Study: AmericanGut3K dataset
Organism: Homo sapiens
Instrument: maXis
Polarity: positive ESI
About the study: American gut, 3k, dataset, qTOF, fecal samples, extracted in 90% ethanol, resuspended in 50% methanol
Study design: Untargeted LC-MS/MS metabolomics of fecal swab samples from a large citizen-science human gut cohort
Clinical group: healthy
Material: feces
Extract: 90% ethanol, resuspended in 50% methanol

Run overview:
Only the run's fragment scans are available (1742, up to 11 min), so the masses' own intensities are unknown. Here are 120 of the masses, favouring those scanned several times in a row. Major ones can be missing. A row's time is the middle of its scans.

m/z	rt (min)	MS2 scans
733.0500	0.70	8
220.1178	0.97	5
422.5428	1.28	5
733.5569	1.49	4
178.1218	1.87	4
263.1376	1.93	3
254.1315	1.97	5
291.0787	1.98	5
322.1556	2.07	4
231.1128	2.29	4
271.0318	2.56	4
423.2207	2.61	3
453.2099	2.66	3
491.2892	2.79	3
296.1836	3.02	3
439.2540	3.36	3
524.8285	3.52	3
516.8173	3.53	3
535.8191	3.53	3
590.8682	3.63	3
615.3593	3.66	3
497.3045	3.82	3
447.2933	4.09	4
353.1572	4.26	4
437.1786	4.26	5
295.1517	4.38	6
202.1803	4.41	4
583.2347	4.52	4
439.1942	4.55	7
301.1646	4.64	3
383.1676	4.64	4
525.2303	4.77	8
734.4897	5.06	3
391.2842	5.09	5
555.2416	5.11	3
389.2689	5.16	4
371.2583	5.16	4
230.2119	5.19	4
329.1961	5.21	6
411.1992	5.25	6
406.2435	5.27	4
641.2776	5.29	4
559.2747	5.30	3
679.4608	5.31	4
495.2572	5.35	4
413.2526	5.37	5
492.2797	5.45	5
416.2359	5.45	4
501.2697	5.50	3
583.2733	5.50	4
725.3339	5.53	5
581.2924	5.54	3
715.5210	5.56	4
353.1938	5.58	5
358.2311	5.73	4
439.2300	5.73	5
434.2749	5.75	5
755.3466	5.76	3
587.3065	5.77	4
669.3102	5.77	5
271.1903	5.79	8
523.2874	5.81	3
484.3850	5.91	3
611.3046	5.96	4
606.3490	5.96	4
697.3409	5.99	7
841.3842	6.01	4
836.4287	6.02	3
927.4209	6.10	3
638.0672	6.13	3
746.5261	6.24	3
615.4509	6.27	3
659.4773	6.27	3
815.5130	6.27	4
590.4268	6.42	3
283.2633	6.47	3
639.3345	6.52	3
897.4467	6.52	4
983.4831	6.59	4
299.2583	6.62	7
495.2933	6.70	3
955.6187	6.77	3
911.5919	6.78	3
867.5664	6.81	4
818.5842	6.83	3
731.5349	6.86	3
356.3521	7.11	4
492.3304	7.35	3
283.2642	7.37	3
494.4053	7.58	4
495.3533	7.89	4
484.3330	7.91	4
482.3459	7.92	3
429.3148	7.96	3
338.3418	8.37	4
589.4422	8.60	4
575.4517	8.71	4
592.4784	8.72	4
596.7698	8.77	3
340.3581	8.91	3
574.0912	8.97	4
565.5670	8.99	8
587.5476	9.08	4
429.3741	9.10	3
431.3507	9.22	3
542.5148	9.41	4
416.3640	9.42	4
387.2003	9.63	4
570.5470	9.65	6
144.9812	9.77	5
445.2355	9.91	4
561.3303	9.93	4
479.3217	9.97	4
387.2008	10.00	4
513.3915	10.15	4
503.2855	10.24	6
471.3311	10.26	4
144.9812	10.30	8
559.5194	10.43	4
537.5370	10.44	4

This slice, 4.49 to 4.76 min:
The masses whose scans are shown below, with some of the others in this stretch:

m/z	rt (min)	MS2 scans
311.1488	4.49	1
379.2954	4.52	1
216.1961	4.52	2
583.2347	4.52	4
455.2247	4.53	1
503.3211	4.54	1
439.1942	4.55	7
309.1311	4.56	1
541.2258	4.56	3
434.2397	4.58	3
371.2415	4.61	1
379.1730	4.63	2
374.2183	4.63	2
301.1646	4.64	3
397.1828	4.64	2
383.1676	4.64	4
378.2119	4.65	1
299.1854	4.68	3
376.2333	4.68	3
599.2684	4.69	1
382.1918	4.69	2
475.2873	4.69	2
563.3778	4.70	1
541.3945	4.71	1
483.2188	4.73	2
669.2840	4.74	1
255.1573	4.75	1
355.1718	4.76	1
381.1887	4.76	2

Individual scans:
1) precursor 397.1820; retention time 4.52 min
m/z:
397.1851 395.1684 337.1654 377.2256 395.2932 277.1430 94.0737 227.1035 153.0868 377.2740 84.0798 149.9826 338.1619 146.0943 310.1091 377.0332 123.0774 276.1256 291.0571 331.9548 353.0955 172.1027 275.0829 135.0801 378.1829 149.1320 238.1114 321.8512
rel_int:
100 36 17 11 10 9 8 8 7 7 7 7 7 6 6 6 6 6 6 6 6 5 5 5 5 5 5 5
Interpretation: Small ions: 149.1320 C11H17+, 84.0798 C5H10N+. Commonly read as 84.0798 (lysine or pipecolate immonium), though other structures fit.

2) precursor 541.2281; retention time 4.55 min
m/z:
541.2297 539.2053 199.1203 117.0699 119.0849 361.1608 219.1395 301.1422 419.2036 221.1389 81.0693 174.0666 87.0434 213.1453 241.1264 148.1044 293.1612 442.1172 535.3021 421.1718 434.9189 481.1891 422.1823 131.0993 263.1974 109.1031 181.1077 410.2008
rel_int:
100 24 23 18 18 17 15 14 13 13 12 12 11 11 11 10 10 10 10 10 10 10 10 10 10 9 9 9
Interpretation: Ion formula probably C26H37O12+.

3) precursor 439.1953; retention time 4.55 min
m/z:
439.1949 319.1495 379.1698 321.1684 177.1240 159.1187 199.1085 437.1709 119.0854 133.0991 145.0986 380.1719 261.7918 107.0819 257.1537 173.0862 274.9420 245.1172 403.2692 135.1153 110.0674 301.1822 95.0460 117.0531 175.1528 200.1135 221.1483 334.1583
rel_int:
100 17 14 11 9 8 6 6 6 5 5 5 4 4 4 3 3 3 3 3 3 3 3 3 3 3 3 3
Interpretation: Ion formula probably C20H32NaO9+. This scan alone may not settle the call. (p = 0.82).
Fragment ions:
439.1949 C20H32NaO9+ precursor
379.1698 C18H28NaO7+ (loss of C2H4O2)
319.1495 C16H24NaO5+ (loss of C4H8O4)
257.1537 C17H21O2+
199.1085 C12H16NaO+
119.0854 C9H11+
95.0460 C4H8NaO+

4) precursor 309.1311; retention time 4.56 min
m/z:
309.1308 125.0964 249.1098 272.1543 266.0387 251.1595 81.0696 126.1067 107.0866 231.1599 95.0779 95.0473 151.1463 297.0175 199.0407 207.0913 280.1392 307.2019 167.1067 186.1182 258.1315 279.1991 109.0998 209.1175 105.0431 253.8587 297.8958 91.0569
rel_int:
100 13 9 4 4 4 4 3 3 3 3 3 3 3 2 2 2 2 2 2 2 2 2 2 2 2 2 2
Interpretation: Ion formula probably C14H22NaO6+.

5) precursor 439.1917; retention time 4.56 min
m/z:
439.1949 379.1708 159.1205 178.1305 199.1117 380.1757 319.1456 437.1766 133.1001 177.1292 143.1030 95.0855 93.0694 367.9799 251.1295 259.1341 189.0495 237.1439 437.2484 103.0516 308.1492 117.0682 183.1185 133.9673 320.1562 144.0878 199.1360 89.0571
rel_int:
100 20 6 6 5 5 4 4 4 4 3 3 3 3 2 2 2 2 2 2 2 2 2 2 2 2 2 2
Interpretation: Ion formula probably C20H32NaO9+. This scan alone may not settle the call.

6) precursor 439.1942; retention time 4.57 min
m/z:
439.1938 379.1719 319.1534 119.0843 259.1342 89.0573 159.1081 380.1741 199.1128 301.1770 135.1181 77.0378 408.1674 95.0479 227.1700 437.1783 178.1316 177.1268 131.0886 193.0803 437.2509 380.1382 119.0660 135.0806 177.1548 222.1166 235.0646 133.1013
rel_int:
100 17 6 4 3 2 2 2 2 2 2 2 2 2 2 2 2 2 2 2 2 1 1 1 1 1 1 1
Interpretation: Ion formula probably C20H32NaO9+. (p = 0.60).
Fragment ions:
439.1938 C20H32NaO9+ precursor
379.1719 C18H28NaO7+ (loss of C2H4O2)
319.1534 C18H23O5+
301.1770 C17H26NaO3+ (loss of C3H6O6)
177.1268 C12H17O+
135.0806 C9H11O+
119.0843 C9H11+
77.0378 C6H5+

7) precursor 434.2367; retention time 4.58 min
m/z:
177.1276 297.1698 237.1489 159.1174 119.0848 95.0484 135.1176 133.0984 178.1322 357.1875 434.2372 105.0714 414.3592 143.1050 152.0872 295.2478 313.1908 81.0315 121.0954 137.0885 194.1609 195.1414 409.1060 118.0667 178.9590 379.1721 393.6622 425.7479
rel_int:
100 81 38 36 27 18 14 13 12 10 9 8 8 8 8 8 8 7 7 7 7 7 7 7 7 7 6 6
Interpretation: Ion formula probably C20H36NO9+. This scan alone may not settle the call. (p = 0.81).
Fragment ions:
434.2372 C20H36NO9+ precursor
297.1698 C16H25O5+ (loss of C4H11NO4)
237.1489 C14H21O3+ (loss of C6H15NO6)
177.1276 C12H17O+
159.1174 C12H15+
135.1176 C10H15+
119.0848 C9H11+
95.0484 C6H7O+

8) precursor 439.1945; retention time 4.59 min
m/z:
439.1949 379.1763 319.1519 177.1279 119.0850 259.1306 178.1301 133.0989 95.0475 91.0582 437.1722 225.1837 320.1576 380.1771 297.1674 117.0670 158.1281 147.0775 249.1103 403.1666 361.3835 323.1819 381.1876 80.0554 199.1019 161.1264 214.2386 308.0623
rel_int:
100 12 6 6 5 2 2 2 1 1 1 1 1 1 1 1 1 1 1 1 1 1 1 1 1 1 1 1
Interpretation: Ion formula C20H32NaO9+; adduct and structure open. This scan alone may not settle the call. (p = 0.93).
Fragment ions:
439.1949 C20H32NaO9+ precursor
379.1763 C20H27O7+
323.1819 C16H28NaO5+ (loss of C4H4O4)
259.1306 C14H20NaO3+ (loss of C6H12O6)
225.1837 C14H25O2+
177.1279 C12H17O+
147.0775 C8H12NaO+
119.0850 C9H11+
95.0475 C4H8NaO+

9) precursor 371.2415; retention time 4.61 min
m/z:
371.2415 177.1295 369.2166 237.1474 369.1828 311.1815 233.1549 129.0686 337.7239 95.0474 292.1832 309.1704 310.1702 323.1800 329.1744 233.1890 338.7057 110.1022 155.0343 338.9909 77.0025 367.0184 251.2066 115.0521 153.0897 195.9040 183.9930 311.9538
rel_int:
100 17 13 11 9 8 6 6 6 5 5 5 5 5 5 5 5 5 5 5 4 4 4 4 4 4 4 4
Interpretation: Small ions: 155.0343 C7H7O4+.

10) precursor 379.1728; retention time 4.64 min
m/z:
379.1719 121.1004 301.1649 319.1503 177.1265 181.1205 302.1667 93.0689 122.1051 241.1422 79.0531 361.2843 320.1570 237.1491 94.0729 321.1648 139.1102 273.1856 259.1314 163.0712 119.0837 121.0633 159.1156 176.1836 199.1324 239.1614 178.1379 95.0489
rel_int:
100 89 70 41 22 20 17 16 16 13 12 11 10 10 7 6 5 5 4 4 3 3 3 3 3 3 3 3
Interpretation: Likely formula C18H28O7 ([M+Na]+, ion C18H28NaO7+). (p = 0.96). Likely class: Carboxylic acids and derivatives.
Fragment ions:
379.1719 C18H28NaO7+ precursor
321.1648 C16H26NaO5+ (loss of C2H2O2)
320.1570 C16H25NaO5+•
319.1503 C16H24NaO5+ (loss of C2H4O2)
301.1649 C15H25O6+ (loss of C3H3NaO)
241.1422 C13H21O4+ (loss of C5H7NaO3)
237.1491 C14H21O3+ (loss of C4H7NaO4)
181.1205 C9H18NaO2+ (loss of C9H10O5)
177.1265 C12H17O+
121.1004 C9H13+
93.0689 C7H9+
79.0531 C6H7+

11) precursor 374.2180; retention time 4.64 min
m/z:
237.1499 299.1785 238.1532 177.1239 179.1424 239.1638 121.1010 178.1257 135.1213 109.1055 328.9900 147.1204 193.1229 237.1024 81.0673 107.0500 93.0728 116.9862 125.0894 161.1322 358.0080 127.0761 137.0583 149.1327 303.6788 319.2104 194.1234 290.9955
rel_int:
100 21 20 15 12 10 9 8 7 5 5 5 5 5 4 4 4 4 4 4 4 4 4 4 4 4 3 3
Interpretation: Elutes with scan 10, and the two masses fit one molecule, C18H28O7, as [M+Na]+ there and [M+NH4]+ here. The ion is then C18H32NO7+.
Fragment ions:
239.1638 C14H23O3+ (loss of C4H9NO4)
237.1499 C17H19N+•
193.1229 C12H17O2+ (loss of C6H15NO5)
179.1424 C12H19O+ (loss of C6H13NO6)
121.1010 C9H13+

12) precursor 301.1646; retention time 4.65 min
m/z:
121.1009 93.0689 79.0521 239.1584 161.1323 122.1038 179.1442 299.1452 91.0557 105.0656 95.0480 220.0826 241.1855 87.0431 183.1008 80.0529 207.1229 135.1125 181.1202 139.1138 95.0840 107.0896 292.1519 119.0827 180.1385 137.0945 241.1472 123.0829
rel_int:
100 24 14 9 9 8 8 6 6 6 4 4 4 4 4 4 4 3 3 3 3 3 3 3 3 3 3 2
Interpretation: Ion formula C15H25O6+; adduct and structure open. This scan alone may not settle the call. (p = 0.93).
Fragment ions:
161.1323 C12H17+ (loss of C3H8O6)
121.1009 C9H13+ (loss of C6H12O6)
95.0480 C6H7O+
93.0689 C7H9+

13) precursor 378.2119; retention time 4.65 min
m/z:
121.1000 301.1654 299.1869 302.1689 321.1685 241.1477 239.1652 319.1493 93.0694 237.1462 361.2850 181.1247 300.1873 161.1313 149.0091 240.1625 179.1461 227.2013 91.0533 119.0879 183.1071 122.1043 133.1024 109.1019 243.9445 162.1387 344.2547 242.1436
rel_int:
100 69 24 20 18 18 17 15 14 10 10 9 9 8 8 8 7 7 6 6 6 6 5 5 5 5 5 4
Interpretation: Ion formula probably C17H32NO8+. This scan alone may not settle the call. (p = 0.78).
Fragment ions:
301.1654 C15H25O6+ (loss of C2H7NO2)
239.1652 C14H23O3+ (loss of C3H9NO5)
227.2013 C14H27O2+ (loss of C3H5NO6)
161.1313 C12H17+
121.1000 C9H13+
109.1019 C8H13+
93.0694 C7H9+
91.0533 C7H7+

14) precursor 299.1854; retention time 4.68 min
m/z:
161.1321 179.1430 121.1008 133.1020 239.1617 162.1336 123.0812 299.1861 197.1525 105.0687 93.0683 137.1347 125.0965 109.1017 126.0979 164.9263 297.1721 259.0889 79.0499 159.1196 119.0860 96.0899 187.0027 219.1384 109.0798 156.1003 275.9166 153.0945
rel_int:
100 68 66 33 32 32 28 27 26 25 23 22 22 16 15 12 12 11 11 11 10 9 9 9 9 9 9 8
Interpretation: Likely formula C16H26O5 ([M+H]+, ion C16H27O5+). (p = 0.89).
Fragment ions:
299.1861 C16H27O5+ precursor
219.1384 C14H19O2+
197.1525 C12H21O2+ (loss of C4H6O3)
179.1430 C12H19O+ (loss of C4H8O4)
161.1321 C12H17+ (loss of C4H10O5)
125.0965 C8H13O+ (loss of C8H14O4)
123.0812 C8H11O+ (loss of C8H16O4)
121.1008 C9H13+ (loss of C7H14O5)
119.0860 C9H11+ (loss of C7H16O5)
109.1017 C8H13+ (loss of C8H14O5)
105.0687 C8H9+ (loss of C8H18O5)
Ranked candidates for C16H26O5 [M+H]+:
CC(=O)OCCCC12OC1(C)CC(OC(C)=O)CC2(C)C, p=7%
CC(=O)OCCCC(=O)C1(C)CC(OC(C)=O)CC1(C)C, p=5%
other, p=88%

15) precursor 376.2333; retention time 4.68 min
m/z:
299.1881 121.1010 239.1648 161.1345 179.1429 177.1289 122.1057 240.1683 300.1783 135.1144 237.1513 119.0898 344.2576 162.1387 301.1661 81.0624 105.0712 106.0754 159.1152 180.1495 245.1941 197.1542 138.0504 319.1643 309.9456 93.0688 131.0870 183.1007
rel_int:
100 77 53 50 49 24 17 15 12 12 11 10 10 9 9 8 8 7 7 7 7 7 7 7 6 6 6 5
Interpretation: Ion formula C18H34NO7+; adduct and structure open. This scan alone may not settle the call.

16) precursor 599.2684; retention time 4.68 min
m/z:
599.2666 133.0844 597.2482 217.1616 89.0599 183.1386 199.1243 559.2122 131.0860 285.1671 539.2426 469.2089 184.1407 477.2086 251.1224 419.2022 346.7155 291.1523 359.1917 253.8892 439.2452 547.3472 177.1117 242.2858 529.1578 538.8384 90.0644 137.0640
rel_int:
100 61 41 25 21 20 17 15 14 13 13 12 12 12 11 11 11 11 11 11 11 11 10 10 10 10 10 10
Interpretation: Precursor loses C6H12O6 to 419.2022. Small ions: 131.0860 C10H11+, 89.0599 C4H9O2+. Commonly read as 89.0599 (polyethylene glycol unit), though other structures fit.

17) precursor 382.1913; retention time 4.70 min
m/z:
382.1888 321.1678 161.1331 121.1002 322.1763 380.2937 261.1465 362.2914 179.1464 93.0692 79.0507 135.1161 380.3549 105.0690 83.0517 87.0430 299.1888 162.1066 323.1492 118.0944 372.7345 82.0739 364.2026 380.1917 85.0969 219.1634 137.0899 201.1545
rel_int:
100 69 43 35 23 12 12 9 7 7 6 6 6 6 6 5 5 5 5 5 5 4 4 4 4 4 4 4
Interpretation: Ion formula probably C18H30NaO7+. The selected precursor is its M+1 isotope peak. (p = 0.73)

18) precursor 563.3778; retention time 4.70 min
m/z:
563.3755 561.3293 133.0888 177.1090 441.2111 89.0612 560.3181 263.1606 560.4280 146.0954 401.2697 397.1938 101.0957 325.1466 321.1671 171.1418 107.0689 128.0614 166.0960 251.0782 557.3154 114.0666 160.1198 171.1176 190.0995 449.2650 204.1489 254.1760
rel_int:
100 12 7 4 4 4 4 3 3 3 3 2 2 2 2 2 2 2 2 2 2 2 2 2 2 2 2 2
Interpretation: Ion formula C27H56NaO10+; adduct and structure open. Another ion of the same compound would help confirm this.

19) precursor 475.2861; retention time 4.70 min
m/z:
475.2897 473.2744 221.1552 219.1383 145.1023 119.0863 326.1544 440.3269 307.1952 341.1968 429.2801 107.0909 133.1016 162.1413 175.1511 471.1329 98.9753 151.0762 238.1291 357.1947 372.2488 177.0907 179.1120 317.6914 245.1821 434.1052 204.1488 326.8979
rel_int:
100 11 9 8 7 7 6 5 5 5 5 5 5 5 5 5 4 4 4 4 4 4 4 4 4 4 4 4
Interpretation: Ion formula probably C28H43O4S+. This scan alone may not settle the call.

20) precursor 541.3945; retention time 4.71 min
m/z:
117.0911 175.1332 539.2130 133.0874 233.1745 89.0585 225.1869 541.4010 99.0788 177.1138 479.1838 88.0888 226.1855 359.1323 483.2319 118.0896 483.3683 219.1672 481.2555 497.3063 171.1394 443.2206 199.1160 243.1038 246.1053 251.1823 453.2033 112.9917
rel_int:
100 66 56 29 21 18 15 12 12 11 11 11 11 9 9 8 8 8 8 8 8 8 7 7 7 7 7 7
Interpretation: Likely PPG (9), CC(O)COC(C)COC(C)COC(C)COC(C)COC(C)COC(C)COC(C)COC(C)CO (C27H56O10, [M+H]+). (p = 0.83). Likely class: Organooxygen compounds.
Fragment ions:
233.1745 C12H25O4+
175.1332 C9H19O3+
117.0911 C6H13O2+
89.0585 C4H9O2+ from *COC(C)CO
Ranked candidates for C27H56O10 [M+H]+:
PPG (9), CC(O)COC(C)COC(C)COC(C)COC(C)COC(C)COC(C)COC(C)COC(C)CO, p=83%
other, p=17%

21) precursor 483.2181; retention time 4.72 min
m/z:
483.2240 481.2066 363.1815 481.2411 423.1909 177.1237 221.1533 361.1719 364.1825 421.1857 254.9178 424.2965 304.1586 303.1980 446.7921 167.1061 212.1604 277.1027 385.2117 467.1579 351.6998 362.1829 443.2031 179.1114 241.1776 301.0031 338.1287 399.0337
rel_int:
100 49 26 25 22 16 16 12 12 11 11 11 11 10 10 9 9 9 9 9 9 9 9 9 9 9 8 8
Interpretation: Unknown.

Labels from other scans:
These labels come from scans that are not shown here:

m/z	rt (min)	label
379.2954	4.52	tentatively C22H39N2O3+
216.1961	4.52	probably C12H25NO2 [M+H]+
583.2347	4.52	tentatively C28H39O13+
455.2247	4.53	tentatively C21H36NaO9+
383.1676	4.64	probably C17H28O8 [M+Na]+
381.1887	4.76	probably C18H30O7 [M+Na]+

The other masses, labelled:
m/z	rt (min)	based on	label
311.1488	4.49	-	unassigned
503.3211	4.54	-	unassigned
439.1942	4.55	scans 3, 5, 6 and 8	tentatively C20H32NaO9+
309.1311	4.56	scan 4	tentatively C14H22NaO6+
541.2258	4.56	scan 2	tentatively C26H37O12+
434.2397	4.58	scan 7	tentatively C20H36NO9+
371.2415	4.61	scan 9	unassigned
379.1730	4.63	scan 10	probably C18H28O7 [M+Na]+
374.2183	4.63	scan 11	tentatively C18H32NO7+
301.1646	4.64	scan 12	probably C15H25O6+
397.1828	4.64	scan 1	unassigned
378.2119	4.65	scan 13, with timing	probably [M+NH4]+ of the molecule that gives 383.1676 (C17H28O8)
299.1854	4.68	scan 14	probably C16H26O5 [M+H]+
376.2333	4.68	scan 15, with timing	probably [M+NH4]+ of the molecule that gives 381.1887 (C18H30O7)
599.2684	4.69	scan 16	unassigned
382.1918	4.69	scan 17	perhaps an isotope peak of C18H30NaO7+
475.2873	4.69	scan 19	tentatively C28H43O4S+
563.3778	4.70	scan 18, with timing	probably [M+Na]+ of the molecule that gives 541.3945 (likely PPG (9)), usually a lab contaminant
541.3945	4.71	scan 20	likely PPG (9), C27H56O10 [M+H]+, usually a lab contaminant
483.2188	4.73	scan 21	unassigned
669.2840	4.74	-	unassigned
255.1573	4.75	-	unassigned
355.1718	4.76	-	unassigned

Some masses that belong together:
- At 4.64 min, 2 masses probably come from one molecule, C17H28O8: 383.1676 [M+Na]+ and 378.2119 [M+NH4]+.
- At 4.71 min, 2 masses probably come from one molecule, likely PPG (9) (C27H56O10), usually a lab contaminant: 541.3945 [M+H]+ and 563.3778 [M+Na]+.
- At 4.76 min, 2 masses probably come from one molecule, C18H30O7: 381.1887 [M+Na]+ and 376.2333 [M+NH4]+.